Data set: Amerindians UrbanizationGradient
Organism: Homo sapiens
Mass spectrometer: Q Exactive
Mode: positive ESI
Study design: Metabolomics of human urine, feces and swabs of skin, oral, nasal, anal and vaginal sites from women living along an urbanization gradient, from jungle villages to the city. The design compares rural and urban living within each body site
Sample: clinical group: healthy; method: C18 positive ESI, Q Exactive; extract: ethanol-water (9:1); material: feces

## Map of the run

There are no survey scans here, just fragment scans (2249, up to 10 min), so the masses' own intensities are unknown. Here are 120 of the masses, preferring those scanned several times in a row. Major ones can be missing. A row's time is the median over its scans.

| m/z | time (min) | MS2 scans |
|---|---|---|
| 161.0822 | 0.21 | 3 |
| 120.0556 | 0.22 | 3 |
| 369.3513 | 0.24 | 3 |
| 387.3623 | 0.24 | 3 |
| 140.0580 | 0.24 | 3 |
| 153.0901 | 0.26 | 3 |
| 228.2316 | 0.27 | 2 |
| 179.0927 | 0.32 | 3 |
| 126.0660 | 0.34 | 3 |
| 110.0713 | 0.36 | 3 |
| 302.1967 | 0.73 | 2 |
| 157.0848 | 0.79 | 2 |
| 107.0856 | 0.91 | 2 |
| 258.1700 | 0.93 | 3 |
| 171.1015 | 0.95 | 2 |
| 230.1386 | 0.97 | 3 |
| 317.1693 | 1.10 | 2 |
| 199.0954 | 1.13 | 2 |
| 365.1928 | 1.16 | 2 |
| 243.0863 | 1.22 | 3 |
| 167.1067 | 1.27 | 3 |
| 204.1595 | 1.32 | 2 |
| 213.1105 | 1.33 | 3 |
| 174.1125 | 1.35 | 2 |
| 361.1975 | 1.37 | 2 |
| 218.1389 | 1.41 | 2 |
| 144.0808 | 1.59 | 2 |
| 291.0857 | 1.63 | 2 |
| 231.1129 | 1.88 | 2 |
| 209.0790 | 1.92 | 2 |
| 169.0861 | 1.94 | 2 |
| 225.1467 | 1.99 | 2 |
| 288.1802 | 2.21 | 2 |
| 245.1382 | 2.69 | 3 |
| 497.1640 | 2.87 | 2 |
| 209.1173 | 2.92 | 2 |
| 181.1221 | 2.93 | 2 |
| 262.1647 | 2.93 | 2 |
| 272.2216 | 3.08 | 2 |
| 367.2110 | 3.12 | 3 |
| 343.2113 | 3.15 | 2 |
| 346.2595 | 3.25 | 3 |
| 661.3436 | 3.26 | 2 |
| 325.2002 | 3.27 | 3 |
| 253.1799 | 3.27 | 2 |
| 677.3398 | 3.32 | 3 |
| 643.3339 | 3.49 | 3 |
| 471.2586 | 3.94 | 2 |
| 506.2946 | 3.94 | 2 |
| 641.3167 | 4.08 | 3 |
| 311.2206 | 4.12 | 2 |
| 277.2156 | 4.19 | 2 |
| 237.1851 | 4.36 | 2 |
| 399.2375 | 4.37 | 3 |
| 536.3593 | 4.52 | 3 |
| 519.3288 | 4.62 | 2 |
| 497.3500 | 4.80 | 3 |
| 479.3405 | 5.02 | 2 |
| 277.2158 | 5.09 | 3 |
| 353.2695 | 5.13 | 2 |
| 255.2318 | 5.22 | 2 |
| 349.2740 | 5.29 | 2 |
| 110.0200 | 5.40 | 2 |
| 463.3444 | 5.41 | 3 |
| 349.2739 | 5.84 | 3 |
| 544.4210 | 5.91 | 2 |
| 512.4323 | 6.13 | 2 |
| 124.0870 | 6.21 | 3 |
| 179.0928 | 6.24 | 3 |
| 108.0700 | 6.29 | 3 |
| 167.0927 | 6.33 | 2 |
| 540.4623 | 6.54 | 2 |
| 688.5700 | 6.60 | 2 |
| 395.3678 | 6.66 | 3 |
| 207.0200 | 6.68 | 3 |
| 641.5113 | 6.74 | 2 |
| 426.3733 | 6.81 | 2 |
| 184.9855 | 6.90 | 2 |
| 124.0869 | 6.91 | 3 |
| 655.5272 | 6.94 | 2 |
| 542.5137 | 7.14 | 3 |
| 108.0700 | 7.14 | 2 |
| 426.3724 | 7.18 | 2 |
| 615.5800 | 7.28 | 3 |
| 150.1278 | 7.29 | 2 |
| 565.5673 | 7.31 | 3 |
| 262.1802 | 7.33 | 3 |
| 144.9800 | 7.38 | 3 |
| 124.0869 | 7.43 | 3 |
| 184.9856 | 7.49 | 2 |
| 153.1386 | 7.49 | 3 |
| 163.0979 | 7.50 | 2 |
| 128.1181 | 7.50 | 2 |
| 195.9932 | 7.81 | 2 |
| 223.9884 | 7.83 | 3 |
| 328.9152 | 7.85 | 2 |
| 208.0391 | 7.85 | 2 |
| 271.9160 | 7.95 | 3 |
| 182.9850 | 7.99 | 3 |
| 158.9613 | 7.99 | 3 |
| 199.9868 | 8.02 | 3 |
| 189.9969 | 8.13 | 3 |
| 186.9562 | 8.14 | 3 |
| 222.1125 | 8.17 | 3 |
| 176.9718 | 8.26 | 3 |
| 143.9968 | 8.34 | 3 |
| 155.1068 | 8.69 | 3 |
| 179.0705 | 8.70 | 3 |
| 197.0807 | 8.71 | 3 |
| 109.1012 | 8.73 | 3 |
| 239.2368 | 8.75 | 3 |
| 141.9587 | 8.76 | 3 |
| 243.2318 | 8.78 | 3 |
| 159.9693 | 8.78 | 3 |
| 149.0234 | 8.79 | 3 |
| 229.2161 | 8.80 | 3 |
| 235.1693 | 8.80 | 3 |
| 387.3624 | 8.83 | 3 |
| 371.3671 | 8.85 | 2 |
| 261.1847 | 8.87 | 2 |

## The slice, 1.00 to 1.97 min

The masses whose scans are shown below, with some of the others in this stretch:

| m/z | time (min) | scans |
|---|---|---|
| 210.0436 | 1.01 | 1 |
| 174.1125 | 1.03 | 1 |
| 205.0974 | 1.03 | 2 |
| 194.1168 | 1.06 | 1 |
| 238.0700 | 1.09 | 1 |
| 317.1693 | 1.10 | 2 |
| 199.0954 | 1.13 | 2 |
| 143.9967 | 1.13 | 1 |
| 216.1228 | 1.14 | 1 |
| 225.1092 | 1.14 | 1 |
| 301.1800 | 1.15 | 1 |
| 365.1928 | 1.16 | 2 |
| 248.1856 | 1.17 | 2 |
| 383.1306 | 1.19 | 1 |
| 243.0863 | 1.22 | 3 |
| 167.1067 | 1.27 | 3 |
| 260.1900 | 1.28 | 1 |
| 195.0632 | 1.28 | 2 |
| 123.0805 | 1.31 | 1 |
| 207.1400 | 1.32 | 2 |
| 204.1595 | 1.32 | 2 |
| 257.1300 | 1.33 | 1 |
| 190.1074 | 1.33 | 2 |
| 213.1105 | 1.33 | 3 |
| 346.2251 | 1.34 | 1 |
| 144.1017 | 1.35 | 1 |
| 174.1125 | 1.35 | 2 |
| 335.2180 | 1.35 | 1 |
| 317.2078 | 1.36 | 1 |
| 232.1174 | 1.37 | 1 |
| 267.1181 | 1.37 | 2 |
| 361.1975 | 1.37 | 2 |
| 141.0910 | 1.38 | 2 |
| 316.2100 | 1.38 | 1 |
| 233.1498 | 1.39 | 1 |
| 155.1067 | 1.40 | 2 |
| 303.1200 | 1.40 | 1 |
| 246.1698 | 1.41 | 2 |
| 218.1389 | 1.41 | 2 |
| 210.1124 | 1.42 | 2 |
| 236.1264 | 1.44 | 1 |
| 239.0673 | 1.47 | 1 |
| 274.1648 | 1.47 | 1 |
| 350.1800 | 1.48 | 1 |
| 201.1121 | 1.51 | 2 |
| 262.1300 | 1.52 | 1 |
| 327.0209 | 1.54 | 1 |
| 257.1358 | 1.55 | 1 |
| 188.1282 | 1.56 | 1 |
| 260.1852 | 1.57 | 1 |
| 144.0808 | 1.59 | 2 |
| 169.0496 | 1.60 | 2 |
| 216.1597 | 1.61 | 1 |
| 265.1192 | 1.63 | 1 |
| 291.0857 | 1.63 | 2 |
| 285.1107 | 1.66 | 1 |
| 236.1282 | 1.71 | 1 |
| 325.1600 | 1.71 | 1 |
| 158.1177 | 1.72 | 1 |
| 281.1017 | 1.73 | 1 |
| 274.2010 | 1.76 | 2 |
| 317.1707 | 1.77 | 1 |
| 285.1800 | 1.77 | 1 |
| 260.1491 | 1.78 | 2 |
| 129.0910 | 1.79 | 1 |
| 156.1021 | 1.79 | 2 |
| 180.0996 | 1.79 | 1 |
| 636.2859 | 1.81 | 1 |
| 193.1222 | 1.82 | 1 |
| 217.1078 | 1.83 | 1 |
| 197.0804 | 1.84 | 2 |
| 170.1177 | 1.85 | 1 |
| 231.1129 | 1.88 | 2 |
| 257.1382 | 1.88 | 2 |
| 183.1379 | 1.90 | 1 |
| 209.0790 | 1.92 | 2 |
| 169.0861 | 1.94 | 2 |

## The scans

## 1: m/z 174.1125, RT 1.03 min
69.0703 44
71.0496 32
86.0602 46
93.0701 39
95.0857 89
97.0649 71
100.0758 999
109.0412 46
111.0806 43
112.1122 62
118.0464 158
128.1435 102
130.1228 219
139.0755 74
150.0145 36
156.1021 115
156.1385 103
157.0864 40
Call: Ion formula C8H16NO3+; adduct and structure open.
Peak assignments:
157.0864 C8H13O3+ loss of NH3
156.1021 C8H14NO2+ loss of H2O
139.0755 C8H11O2+ loss of H2O + NH3
130.1228 C7H16NO+ loss of CO2
112.1122 C7H14N+ loss of CH2O3
111.0806 C7H11O+ loss of CH5NO2
100.0758 C5H10NO+ loss of C3H6O2
97.0649 C6H9O+ loss of C2H7NO2
95.0857 C7H11+ loss of CH5NO3
86.0602 C4H8NO+ loss of C4H8O2
69.0703 C5H9+

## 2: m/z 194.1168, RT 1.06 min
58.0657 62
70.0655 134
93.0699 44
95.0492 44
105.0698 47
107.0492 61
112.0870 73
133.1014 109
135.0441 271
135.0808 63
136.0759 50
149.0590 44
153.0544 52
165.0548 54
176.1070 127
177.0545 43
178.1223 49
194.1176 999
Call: Ion formula C11H16NO2+; adduct and structure open.
Peak assignments:
194.1176 C11H16NO2+ (precursor)
176.1070 C11H14NO+ loss of H2O
149.0590 C9H9O2+ loss of C2H7N
136.0759 C8H10NO+ loss of C3H6O
135.0808 C9H11O+ loss of C2H5NO
135.0441 C8H7O2+ loss of C3H9N
107.0492 C7H7O+ loss of C4H9NO
105.0698 C8H9+ loss of C3H7NO2
95.0492 C6H7O+ loss of C5H9NO
93.0699 C7H9+
70.0655 C4H8N+
58.0657 C3H8N+

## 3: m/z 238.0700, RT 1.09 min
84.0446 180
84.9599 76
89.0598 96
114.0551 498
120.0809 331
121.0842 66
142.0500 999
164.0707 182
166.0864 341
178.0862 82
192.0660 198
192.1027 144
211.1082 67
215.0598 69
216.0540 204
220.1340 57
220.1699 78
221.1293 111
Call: [M+H]+ of C11H11NO5; best candidate, uncertain: O=C(CN1C(=O)CCC1C(=O)O)c1ccco1.
Peak assignments:
192.0660 C10H10NO3+ loss of CH2O2
166.0864 C9H12NO2+ loss of C2O3
164.0707 C9H10NO2+ loss of C2H2O3
142.0500 C6H8NO3+ loss of C5H4O2
120.0809 C8H10N+
114.0551 C5H8NO2+
84.0446 C4H6NO+
Candidates for C11H11NO5 [M+H]+, with the chance of each:
O=C(CN1C(=O)CCC1C(=O)O)c1ccco1 0.66
something else 0.34

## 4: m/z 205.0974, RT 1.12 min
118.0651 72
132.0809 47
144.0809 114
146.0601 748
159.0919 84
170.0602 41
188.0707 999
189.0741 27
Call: [M+H]+, C11H12N2O2, NC(Cc1c[nH]c2ccccc12)C(=O)O, Tryptophan [level 2] The spectrum does not separate it from O=C(O)CNCc1c[nH]c2ccccc12.
Peak assignments:
188.0707 C11H10NO2+ loss of NH3
170.0602 C11H8NO+ loss of H2O + NH3
159.0919 C10H11N2+ loss of CH2O2
146.0601 C9H8NO+ loss of C2H5NO
144.0809 C10H10N+ loss of CH3NO2
132.0809 C9H10N+ loss of C2H3NO2
118.0651 C8H8N+ loss of C3H5NO2

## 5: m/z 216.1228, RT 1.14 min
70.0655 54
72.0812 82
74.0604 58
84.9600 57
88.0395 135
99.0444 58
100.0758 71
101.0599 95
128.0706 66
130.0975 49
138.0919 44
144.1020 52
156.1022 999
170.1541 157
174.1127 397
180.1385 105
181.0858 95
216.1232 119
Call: Ion formula C10H18NO4+; adduct and structure open.
Peak assignments:
216.1232 C10H18NO4+ (precursor)
181.0858 C10H13O3+ loss of H2O + NH3
174.1127 C8H16NO3+ loss of C2H2O
156.1022 C8H14NO2+ loss of C2H4O2
144.1020 C7H14NO2+ loss of C3H4O2
138.0919 C8H12NO+ loss of C2H6O3
128.0706 C6H10NO2+ loss of C4H8O2
101.0599 C5H9O2+
100.0758 C5H10NO+
99.0444 C5H7O2+
88.0395 C3H6NO2+
74.0604 C3H8NO+
72.0812 C4H10N+
70.0655 C4H8N+

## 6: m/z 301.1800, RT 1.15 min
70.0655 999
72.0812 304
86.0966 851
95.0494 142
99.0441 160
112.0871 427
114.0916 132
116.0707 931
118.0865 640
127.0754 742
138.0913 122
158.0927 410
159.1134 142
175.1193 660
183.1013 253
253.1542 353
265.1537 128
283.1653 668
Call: Low-mass fragments fit 114.0916 C6H12NO+, 95.0494 C6H7O+, 86.0966 C5H12N+, 72.0812 C4H10N+, 70.0655 C4H8N+. Commonly read as 86.0966 (leucine or isoleucine immonium), 70.0655 (proline immonium), though other structures fit.

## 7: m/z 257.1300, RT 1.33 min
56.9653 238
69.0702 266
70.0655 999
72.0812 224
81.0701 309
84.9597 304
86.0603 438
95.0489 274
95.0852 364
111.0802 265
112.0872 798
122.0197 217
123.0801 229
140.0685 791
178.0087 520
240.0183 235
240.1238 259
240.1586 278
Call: Low-mass fragments fit 95.0852 C7H11+, 86.0603 C4H8NO+, 81.0701 C6H9+, 72.0812 C4H10N+, 70.0655 C4H8N+, 69.0702 C5H9+. Commonly read as 70.0655 (proline immonium), though other structures fit.

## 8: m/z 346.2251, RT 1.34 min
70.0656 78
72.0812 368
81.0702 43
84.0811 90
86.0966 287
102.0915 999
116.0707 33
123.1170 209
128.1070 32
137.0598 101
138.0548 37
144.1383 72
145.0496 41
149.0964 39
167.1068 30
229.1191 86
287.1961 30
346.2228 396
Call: Low-mass fragments fit 123.1170 C9H15+, 102.0915 C5H12NO+, 86.0966 C5H12N+, 84.0811 C5H10N+, 72.0812 C4H10N+, 70.0656 C4H8N+. Commonly read as 86.0966 (leucine or isoleucine immonium), though other structures fit.

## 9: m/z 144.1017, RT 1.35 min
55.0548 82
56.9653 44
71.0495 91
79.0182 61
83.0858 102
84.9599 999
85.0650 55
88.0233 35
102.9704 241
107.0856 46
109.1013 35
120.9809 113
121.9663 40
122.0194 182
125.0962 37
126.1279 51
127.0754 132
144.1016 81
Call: Ion formula C7H14NO2+; adduct and structure open. Much of the strong signal is not assigned to this ion.

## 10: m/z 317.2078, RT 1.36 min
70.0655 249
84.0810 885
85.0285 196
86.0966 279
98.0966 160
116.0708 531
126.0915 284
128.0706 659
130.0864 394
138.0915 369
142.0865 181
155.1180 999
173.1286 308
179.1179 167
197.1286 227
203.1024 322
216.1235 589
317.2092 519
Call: Best ion formula, uncertain: C15H29N2O5+.
Peak assignments:
317.2092 C15H29N2O5+ (precursor)
216.1235 C10H18NO4+
203.1024 C8H15N2O4+
197.1286 C10H17N2O2+
173.1286 C8H17N2O2+
155.1180 C8H15N2O+
142.0865 C7H12NO2+
138.0915 C8H12NO+
130.0864 C6H12NO2+
128.0706 C6H10NO2+
126.0915 C7H12NO+
116.0708 C5H10NO2+
98.0966 C6H12N+
86.0966 C5H12N+
85.0285 C4H5O2+
84.0810 C5H10N+
70.0655 C4H8N+
Candidates for C15H28N2O5 [M+H]+, with the chance of each:
9-[[(1S)-5-amino-1-carboxypentyl]amino]-9-oxononanoic acid, NCCCCC(NC(=O)CCCCCCCC(=O)O)C(=O)O (in silico) 0.09
9-[[(5S)-5-amino-5-carboxypentyl]amino]-9-oxononanoic acid, NC(CCCCNC(=O)CCCCCCCC(=O)O)C(=O)O 0.04
something else 0.87

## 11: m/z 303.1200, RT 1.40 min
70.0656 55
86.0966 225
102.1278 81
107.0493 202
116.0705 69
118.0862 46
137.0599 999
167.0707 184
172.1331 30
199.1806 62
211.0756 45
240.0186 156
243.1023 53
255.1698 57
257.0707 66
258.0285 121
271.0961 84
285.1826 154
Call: Low-mass fragments fit 116.0705 C5H10NO2+, 107.0493 C7H7O+, 102.1278 C6H16N+, 86.0966 C5H12N+, 70.0656 C4H8N+. Commonly read as 86.0966 (leucine or isoleucine immonium), though other structures fit.

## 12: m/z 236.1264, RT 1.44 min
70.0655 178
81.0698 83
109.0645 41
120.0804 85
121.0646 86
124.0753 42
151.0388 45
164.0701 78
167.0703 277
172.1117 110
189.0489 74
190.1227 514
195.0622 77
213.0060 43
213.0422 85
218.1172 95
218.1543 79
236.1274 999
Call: Best ion formula, uncertain: C11H19NNaO3+. This ion alone may not settle the call.

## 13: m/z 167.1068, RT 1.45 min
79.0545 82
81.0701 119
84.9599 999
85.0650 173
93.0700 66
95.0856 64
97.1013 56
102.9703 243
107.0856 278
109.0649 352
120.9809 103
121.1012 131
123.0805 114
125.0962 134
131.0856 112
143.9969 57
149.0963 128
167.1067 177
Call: Likely formula C10H14O2 ([M+H]+, ion C10H15O2+).
Peak assignments:
167.1067 C10H15O2+ (precursor)
149.0963 C10H13O+ loss of H2O
131.0856 C10H11+ loss of 2 H2O
125.0962 C8H13O+ loss of C2H2O
123.0805 C8H11O+ loss of C2H4O
109.0649 C7H9O+ loss of C3H6O
107.0856 C8H11+ loss of C2H4O2
97.1013 C7H13+ loss of C3H2O2
95.0856 C7H11+ loss of C3H4O2
93.0700 C7H9+ loss of C3H6O2
85.0650 C5H9O+ loss of C5H6O
81.0701 C6H9+ loss of C4H6O2
79.0545 C6H7+ loss of C4H8O2

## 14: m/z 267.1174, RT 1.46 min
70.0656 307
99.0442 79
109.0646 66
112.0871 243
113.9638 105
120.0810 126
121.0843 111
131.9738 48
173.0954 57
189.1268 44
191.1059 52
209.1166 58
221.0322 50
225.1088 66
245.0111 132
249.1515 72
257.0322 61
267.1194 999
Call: Low-mass fragments fit 120.0810 C8H10N+, 99.0442 C5H7O2+, 70.0656 C4H8N+. Commonly read as 120.0810 (phenylalanine immonium), 70.0656 (proline immonium), though other structures fit.

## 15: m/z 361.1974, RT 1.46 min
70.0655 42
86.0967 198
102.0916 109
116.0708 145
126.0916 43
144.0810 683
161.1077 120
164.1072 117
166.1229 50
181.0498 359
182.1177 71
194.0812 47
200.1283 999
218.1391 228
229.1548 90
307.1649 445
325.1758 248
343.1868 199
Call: Ion formula C16H29N2O7+; adduct and structure open. A better scan would help confirm this.
Peak assignments:
343.1868 C16H27N2O6+ loss of H2O
325.1758 C16H25N2O5+ loss of 2 H2O
307.1649 C16H23N2O4+ loss of 3 H2O
229.1548 C11H21N2O3+
218.1391 C10H20NO4+
200.1283 C10H18NO3+
194.0812 C10H12NO3+
182.1177 C10H16NO2+
181.0498 C9H9O4+
166.1229 C10H16NO+
164.1072 C10H14NO+
161.1077 C10H13N2+
144.0810 C10H10N+
126.0916 C7H12NO+
116.0708 C5H10NO2+
102.0916 C5H12NO+
86.0967 C5H12N+
70.0655 C4H8N+

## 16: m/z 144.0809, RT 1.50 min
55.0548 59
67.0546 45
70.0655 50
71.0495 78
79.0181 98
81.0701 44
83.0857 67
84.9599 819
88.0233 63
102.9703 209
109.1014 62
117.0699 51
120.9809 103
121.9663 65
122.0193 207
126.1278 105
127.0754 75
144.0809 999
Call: Best ion formula, uncertain: C10H10N+. A better scan would help confirm this. Much of the strong signal is not assigned to this ion.

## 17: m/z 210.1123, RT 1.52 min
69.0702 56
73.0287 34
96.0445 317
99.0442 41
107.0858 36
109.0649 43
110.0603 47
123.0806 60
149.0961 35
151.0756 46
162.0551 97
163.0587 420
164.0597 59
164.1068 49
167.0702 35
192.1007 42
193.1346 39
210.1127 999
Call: Ion formula C11H16NO3+; adduct and structure open.
Peak assignments:
210.1127 C11H16NO3+ (precursor)
167.0702 C9H11O3+ loss of C2H5N
164.1068 C10H14NO+ loss of CH2O2
162.0551 C9H8NO2+
151.0756 C9H11O2+ loss of C2H5NO
149.0961 C10H13O+ loss of CH3NO2
123.0806 C8H11O+ loss of C3H5NO2
110.0603 C6H8NO+
109.0649 C7H9O+
107.0858 C8H11+
99.0442 C5H7O2+
96.0445 C5H6NO+
73.0287 C3H5O2+
69.0702 C5H9+

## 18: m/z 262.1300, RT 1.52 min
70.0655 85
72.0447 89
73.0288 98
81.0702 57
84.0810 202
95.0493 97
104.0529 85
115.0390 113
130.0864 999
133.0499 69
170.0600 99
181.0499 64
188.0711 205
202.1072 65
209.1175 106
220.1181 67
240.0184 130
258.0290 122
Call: Best ion formula, uncertain: C11H20NO6+. A better scan would help confirm this.
Peak assignments:
220.1181 C9H18NO5+ loss of C2H2O
202.1072 C9H16NO4+ loss of C2H4O2
181.0499 C9H9O4+
133.0499 C5H9O4+
130.0864 C6H12NO2+
115.0390 C5H7O3+
95.0493 C6H7O+
84.0810 C5H10N+
81.0702 C6H9+
73.0288 C3H5O2+
72.0447 C3H6NO+
70.0655 C4H8N+

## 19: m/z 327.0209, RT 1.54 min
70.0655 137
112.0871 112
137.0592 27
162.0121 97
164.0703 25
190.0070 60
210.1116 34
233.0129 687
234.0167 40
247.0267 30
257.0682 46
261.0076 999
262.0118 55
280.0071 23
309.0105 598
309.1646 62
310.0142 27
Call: [M+H]+ of C11H10N4O4S2; best candidate, uncertain: Hirudonucleodisulfide b, CSc1c(C(O)CO)sc2nc3[nH]c(=O)[nH]c(=O)c3nc12. Class: Pteridines and derivatives.
Peak assignments:
309.0105 C11H9N4O3S2+ loss of H2O
233.0129 C9H5N4O2S+ loss of C2H6O2S
162.0121 C7H4N3S+
Candidates for C11H10N4O4S2 [M+H]+, with the chance of each:
Hirudonucleodisulfide b, CSc1c(C(O)CO)sc2nc3[nH]c(=O)[nH]c(=O)c3nc12 0.68
something else 0.32

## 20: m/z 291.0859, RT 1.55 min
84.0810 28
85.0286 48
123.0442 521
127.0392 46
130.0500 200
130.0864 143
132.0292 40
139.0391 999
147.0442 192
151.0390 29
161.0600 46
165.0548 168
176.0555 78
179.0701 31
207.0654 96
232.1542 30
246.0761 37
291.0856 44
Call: Likely epicatechin, Oc1cc(O)c2c(c1)OC(c1ccc(O)c(O)c1)C(O)C2 (C15H14O6, [M+H]+).
Peak assignments:
291.0856 C15H15O6+ (precursor)
207.0654 C11H11O4+ loss of C4H4O2
165.0548 C9H9O3+
161.0600 C10H9O2+
147.0442 C9H7O2+
139.0391 C7H7O3+
127.0392 C6H7O3+
123.0442 C7H7O2+
85.0286 C4H5O2+
Candidates for C15H14O6 [M+H]+, with the chance of each:
epicatechin, Oc1cc(O)c2c(c1)OC(c1ccc(O)c(O)c1)C(O)C2 0.81
something else 0.19

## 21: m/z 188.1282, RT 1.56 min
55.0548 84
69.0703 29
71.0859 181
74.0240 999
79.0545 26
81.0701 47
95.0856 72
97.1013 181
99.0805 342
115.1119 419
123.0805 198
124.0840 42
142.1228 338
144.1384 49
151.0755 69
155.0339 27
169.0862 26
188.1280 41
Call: Likely 2-amino-4-oxononanoic acid, CCCCCC(=O)CC(N)C(=O)O (C9H17NO3, [M+H]+).
Peak assignments:
188.1280 C9H18NO3+ (precursor)
144.1384 C8H18NO+ loss of CO2
142.1228 C8H16NO+ loss of CH2O2
123.0805 C8H11O+
115.1119 C7H15O+ loss of C2H3NO2
99.0805 C6H11O+ loss of C3H7NO2
97.1013 C7H13+ loss of C2H5NO3
95.0856 C7H11+ loss of C2H7NO3
81.0701 C6H9+
74.0240 C2H4NO2+
71.0859 C5H11+
55.0548 C4H7+
Candidates for C9H17NO3 [M+H]+, with the chance of each:
2-amino-4-oxononanoic acid, CCCCCC(=O)CC(N)C(=O)O 0.70
something else 0.30

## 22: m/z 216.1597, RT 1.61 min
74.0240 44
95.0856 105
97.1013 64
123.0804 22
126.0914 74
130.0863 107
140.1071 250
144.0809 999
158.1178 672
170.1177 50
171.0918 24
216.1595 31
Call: Best ion formula, uncertain: C11H22NO3+.
Peak assignments:
216.1595 C11H22NO3+ (precursor)
170.1177 C9H16NO2+ loss of C2H6O
158.1178 C8H16NO2+ loss of C3H6O
140.1071 C8H14NO+ loss of C3H8O2
130.0863 C6H12NO2+ loss of C5H10O
126.0914 C7H12NO+ loss of C4H10O2
97.1013 C7H13+
95.0856 C7H11+
74.0240 C2H4NO2+

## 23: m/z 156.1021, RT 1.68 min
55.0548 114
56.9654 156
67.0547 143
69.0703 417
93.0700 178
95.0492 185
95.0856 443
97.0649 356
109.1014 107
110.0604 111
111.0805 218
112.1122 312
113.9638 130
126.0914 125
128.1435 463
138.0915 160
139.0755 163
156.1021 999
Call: Ion formula C8H14NO2+; adduct and structure open.
Peak assignments:
156.1021 C8H14NO2+ (precursor)
139.0755 C8H11O2+ loss of NH3
138.0915 C8H12NO+ loss of H2O
126.0914 C7H12NO+ loss of CH2O
112.1122 C7H14N+ loss of CO2
111.0805 C7H11O+ loss of CH3NO
110.0604 C6H8NO+ loss of C2H6O
97.0649 C6H9O+ loss of C2H5NO
95.0856 C7H11+ loss of CH3NO2
95.0492 C6H7O+ loss of C2H7NO
93.0700 C7H9+ loss of CH5NO2
69.0703 C5H9+ loss of C3H5NO2
67.0547 C5H7+ loss of C3H7NO2
55.0548 C4H7+

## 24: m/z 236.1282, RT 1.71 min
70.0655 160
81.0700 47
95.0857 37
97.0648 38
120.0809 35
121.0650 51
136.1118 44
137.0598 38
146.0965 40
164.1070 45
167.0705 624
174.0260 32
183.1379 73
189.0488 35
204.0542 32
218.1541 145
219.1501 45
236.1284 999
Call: Best ion formula, uncertain: C13H18NO3+.
Peak assignments:
236.1284 C13H18NO3+ (precursor)
167.0705 C9H11O3+ loss of C4H7N
164.1070 C10H14NO+ loss of C3H4O2
146.0965 C10H12N+ loss of C3H6O3
137.0598 C8H9O2+ loss of C5H9NO
136.1118 C9H14N+
121.0650 C8H9O+
120.0809 C8H10N+
97.0648 C6H9O+
95.0857 C7H11+
81.0700 C6H9+
70.0655 C4H8N+

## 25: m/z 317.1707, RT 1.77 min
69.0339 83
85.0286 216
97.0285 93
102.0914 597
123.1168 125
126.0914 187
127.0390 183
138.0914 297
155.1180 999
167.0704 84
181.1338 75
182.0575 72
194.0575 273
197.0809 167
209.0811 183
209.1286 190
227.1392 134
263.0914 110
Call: Best ion formula, uncertain: C14H25N2O6+.
Peak assignments:
227.1392 C11H19N2O3+ loss of C3H6O3
209.1286 C11H17N2O2+
209.0811 C11H13O4+
197.0809 C10H13O4+
181.1338 C10H17N2O+
167.0704 C9H11O3+
155.1180 C8H15N2O+
138.0914 C8H12NO+
127.0390 C6H7O3+
126.0914 C7H12NO+
123.1168 C9H15+
102.0914 C5H12NO+
97.0285 C5H5O2+
85.0286 C4H5O2+
69.0339 C4H5O+

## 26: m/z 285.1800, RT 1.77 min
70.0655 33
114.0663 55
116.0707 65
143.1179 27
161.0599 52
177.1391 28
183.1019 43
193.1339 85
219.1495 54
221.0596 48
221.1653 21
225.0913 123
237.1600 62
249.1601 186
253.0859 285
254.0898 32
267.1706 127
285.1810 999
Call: Best ion formula, uncertain: C14H25N2O4+. A better scan would help confirm this.
Peak assignments:
285.1810 C14H25N2O4+ (precursor)
267.1706 C14H23N2O3+ loss of H2O
249.1601 C14H21N2O2+ loss of 2 H2O
237.1600 C13H21N2O2+ loss of CH4O2
221.1653 C13H21N2O+ loss of CH2O2 + H2O
219.1495 C13H19N2O+
193.1339 C11H17N2O+ loss of C3H8O3
183.1019 C10H15O3+
177.1391 C11H17N2+
143.1179 C7H15N2O+
116.0707 C5H10NO2+
70.0655 C4H8N+

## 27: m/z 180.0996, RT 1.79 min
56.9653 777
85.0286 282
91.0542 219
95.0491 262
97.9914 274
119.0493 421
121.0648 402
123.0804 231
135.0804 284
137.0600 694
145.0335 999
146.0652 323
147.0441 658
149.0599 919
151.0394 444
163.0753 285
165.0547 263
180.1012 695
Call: Low-mass fragments fit 85.0286 C4H5O2+.

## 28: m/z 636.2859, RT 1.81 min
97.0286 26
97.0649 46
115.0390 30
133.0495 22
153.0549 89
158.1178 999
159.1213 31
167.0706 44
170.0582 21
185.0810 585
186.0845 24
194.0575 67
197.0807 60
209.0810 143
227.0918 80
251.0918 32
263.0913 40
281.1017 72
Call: Tentative formulas, best first: C28H46NO15+ 0.87. If C28H46NO15+: assigned ions: 281.1017 C14H17O6+, 263.0913 C14H15O5+, 227.0918 C11H15O5+, 209.0810 C11H13O4+, 197.0807 C10H13O4+, 185.0810 C9H13O4+, 167.0706 C9H11O3+, 158.1178 C8H16NO2+, 153.0549 C8H9O3+, 97.0649 C6H9O+.

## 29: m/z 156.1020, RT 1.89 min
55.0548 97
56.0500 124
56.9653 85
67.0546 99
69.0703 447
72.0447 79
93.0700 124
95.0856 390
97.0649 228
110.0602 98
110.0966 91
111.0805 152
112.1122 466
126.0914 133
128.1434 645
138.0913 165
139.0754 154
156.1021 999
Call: Ion formula C8H14NO2+; adduct and structure open.
Peak assignments:
156.1021 C8H14NO2+ (precursor)
139.0754 C8H11O2+ loss of NH3
138.0913 C8H12NO+ loss of H2O
126.0914 C7H12NO+ loss of CH2O
112.1122 C7H14N+ loss of CO2
111.0805 C7H11O+ loss of CH3NO
110.0966 C7H12N+ loss of CH2O2
110.0602 C6H8NO+ loss of C2H6O
97.0649 C6H9O+ loss of C2H5NO
95.0856 C7H11+ loss of CH3NO2
93.0700 C7H9+ loss of CH5NO2
72.0447 C3H6NO+ loss of C5H8O
69.0703 C5H9+ loss of C3H5NO2
67.0546 C5H7+ loss of C3H7NO2
56.0500 C3H6N+
55.0548 C4H7+

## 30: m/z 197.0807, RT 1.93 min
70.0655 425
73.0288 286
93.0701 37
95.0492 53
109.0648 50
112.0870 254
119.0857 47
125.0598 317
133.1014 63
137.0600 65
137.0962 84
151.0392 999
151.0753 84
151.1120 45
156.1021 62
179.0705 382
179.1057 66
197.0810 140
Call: Neutral losses: H2O to 179.0705, C2H6O to 151.0392. Low-mass fragments fit 73.0288 C3H5O2+.

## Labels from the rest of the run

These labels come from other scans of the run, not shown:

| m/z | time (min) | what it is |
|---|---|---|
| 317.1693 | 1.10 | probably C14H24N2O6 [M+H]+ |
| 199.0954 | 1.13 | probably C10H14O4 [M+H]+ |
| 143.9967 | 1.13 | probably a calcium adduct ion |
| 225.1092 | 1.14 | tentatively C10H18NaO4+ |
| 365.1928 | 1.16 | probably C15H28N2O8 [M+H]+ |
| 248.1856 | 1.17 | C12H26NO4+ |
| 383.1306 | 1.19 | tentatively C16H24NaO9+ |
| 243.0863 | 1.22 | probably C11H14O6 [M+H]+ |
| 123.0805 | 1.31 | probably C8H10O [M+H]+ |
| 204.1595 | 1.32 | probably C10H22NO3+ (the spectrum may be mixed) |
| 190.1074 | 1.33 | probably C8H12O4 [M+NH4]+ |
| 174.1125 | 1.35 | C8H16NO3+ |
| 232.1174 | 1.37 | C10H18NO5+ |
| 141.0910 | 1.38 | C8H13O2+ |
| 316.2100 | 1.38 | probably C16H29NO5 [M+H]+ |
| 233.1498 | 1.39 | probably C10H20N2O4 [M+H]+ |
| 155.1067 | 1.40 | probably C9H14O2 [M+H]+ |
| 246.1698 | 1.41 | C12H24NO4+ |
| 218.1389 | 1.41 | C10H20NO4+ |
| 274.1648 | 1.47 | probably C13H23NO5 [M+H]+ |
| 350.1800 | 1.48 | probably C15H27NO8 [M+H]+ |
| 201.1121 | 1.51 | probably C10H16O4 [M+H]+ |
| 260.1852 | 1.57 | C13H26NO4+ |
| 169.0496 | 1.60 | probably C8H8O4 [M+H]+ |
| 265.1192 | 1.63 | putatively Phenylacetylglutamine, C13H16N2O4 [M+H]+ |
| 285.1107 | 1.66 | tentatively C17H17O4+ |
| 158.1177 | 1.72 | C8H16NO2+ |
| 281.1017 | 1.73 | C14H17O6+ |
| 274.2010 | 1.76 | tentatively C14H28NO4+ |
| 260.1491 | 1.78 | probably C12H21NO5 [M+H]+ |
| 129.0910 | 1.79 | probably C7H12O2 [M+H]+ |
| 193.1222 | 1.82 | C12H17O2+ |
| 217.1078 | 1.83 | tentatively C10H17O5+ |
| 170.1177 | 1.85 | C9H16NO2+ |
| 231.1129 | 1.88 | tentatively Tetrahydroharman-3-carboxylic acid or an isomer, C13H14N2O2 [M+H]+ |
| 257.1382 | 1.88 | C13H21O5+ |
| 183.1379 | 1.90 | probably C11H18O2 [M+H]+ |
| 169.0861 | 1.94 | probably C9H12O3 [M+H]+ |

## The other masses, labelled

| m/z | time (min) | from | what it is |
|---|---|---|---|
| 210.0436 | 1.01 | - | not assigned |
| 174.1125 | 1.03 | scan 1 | C8H16NO3+ |
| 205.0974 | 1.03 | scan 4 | putatively Tryptophan or an isomer, C11H12N2O2 [M+H]+ |
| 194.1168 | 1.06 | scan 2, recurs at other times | C11H16NO2+ (perhaps background, or a peak's tail) |
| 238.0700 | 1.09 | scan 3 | tentatively O=C(CN1C(=O)CCC1C(=O)O)c1ccco1, C11H11NO5 [M+H]+ |
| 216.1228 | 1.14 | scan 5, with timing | probably [M+NH4]+ of the molecule that gives 199.0954 (C10H14O4) |
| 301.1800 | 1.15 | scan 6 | not assigned |
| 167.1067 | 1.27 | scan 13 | probably C10H14O2 [M+H]+ |
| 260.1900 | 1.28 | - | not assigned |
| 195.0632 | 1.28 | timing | probably [M+Na]+ of the molecule that gives 190.1074 (C8H12O4) |
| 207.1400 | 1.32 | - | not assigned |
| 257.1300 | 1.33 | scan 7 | not assigned |
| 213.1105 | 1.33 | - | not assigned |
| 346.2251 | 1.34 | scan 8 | not assigned |
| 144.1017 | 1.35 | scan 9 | probably C7H14NO2+ (the spectrum may be mixed) |
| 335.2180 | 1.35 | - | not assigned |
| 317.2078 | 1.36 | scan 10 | tentatively C15H29N2O5+ |
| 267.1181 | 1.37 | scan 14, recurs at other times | not assigned (perhaps background, or a peak's tail) |
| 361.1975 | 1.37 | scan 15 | probably C16H29N2O7+ |
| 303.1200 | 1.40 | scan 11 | not assigned |
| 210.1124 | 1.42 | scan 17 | C11H16NO3+ |
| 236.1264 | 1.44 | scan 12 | tentatively C11H19NNaO3+ |
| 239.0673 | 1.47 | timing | probably [M+K]+ of the molecule that gives 201.1121 (C10H16O4) |
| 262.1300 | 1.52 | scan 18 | tentatively C11H20NO6+ |
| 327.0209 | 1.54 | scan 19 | tentatively Hirudonucleodisulfide b, C11H10N4O4S2 [M+H]+ |
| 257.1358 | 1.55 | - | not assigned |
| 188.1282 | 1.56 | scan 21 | likely 2-amino-4-oxononanoic acid, C9H17NO3 [M+H]+ |
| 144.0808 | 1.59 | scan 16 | tentatively C10H10N+ (the spectrum may be mixed) |
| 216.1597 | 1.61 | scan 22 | tentatively C11H22NO3+ |
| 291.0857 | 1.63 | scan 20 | likely epicatechin, C15H14O6 [M+H]+ |
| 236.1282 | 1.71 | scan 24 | tentatively C13H18NO3+ |
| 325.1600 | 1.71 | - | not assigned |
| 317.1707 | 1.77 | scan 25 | tentatively C14H25N2O6+ |
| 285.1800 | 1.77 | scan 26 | tentatively C14H25N2O4+ |
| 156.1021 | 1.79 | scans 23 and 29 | C8H14NO2+ |
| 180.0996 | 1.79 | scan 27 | not assigned |
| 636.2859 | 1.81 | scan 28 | not assigned |
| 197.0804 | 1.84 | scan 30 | not assigned |
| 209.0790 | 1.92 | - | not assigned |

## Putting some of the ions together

- At 1.13 min, 2 masses probably come from one molecule, C10H14O4: 199.0954 [M+H]+ and 216.1228 [M+NH4]+.
- At 1.33 min, 2 masses probably come from one molecule, C8H12O4: 190.1074 [M+NH4]+ and 195.0632 [M+Na]+.
- At 1.51 min, 2 masses probably come from one molecule, C10H16O4: 201.1121 [M+H]+ and 239.0673 [M+K]+.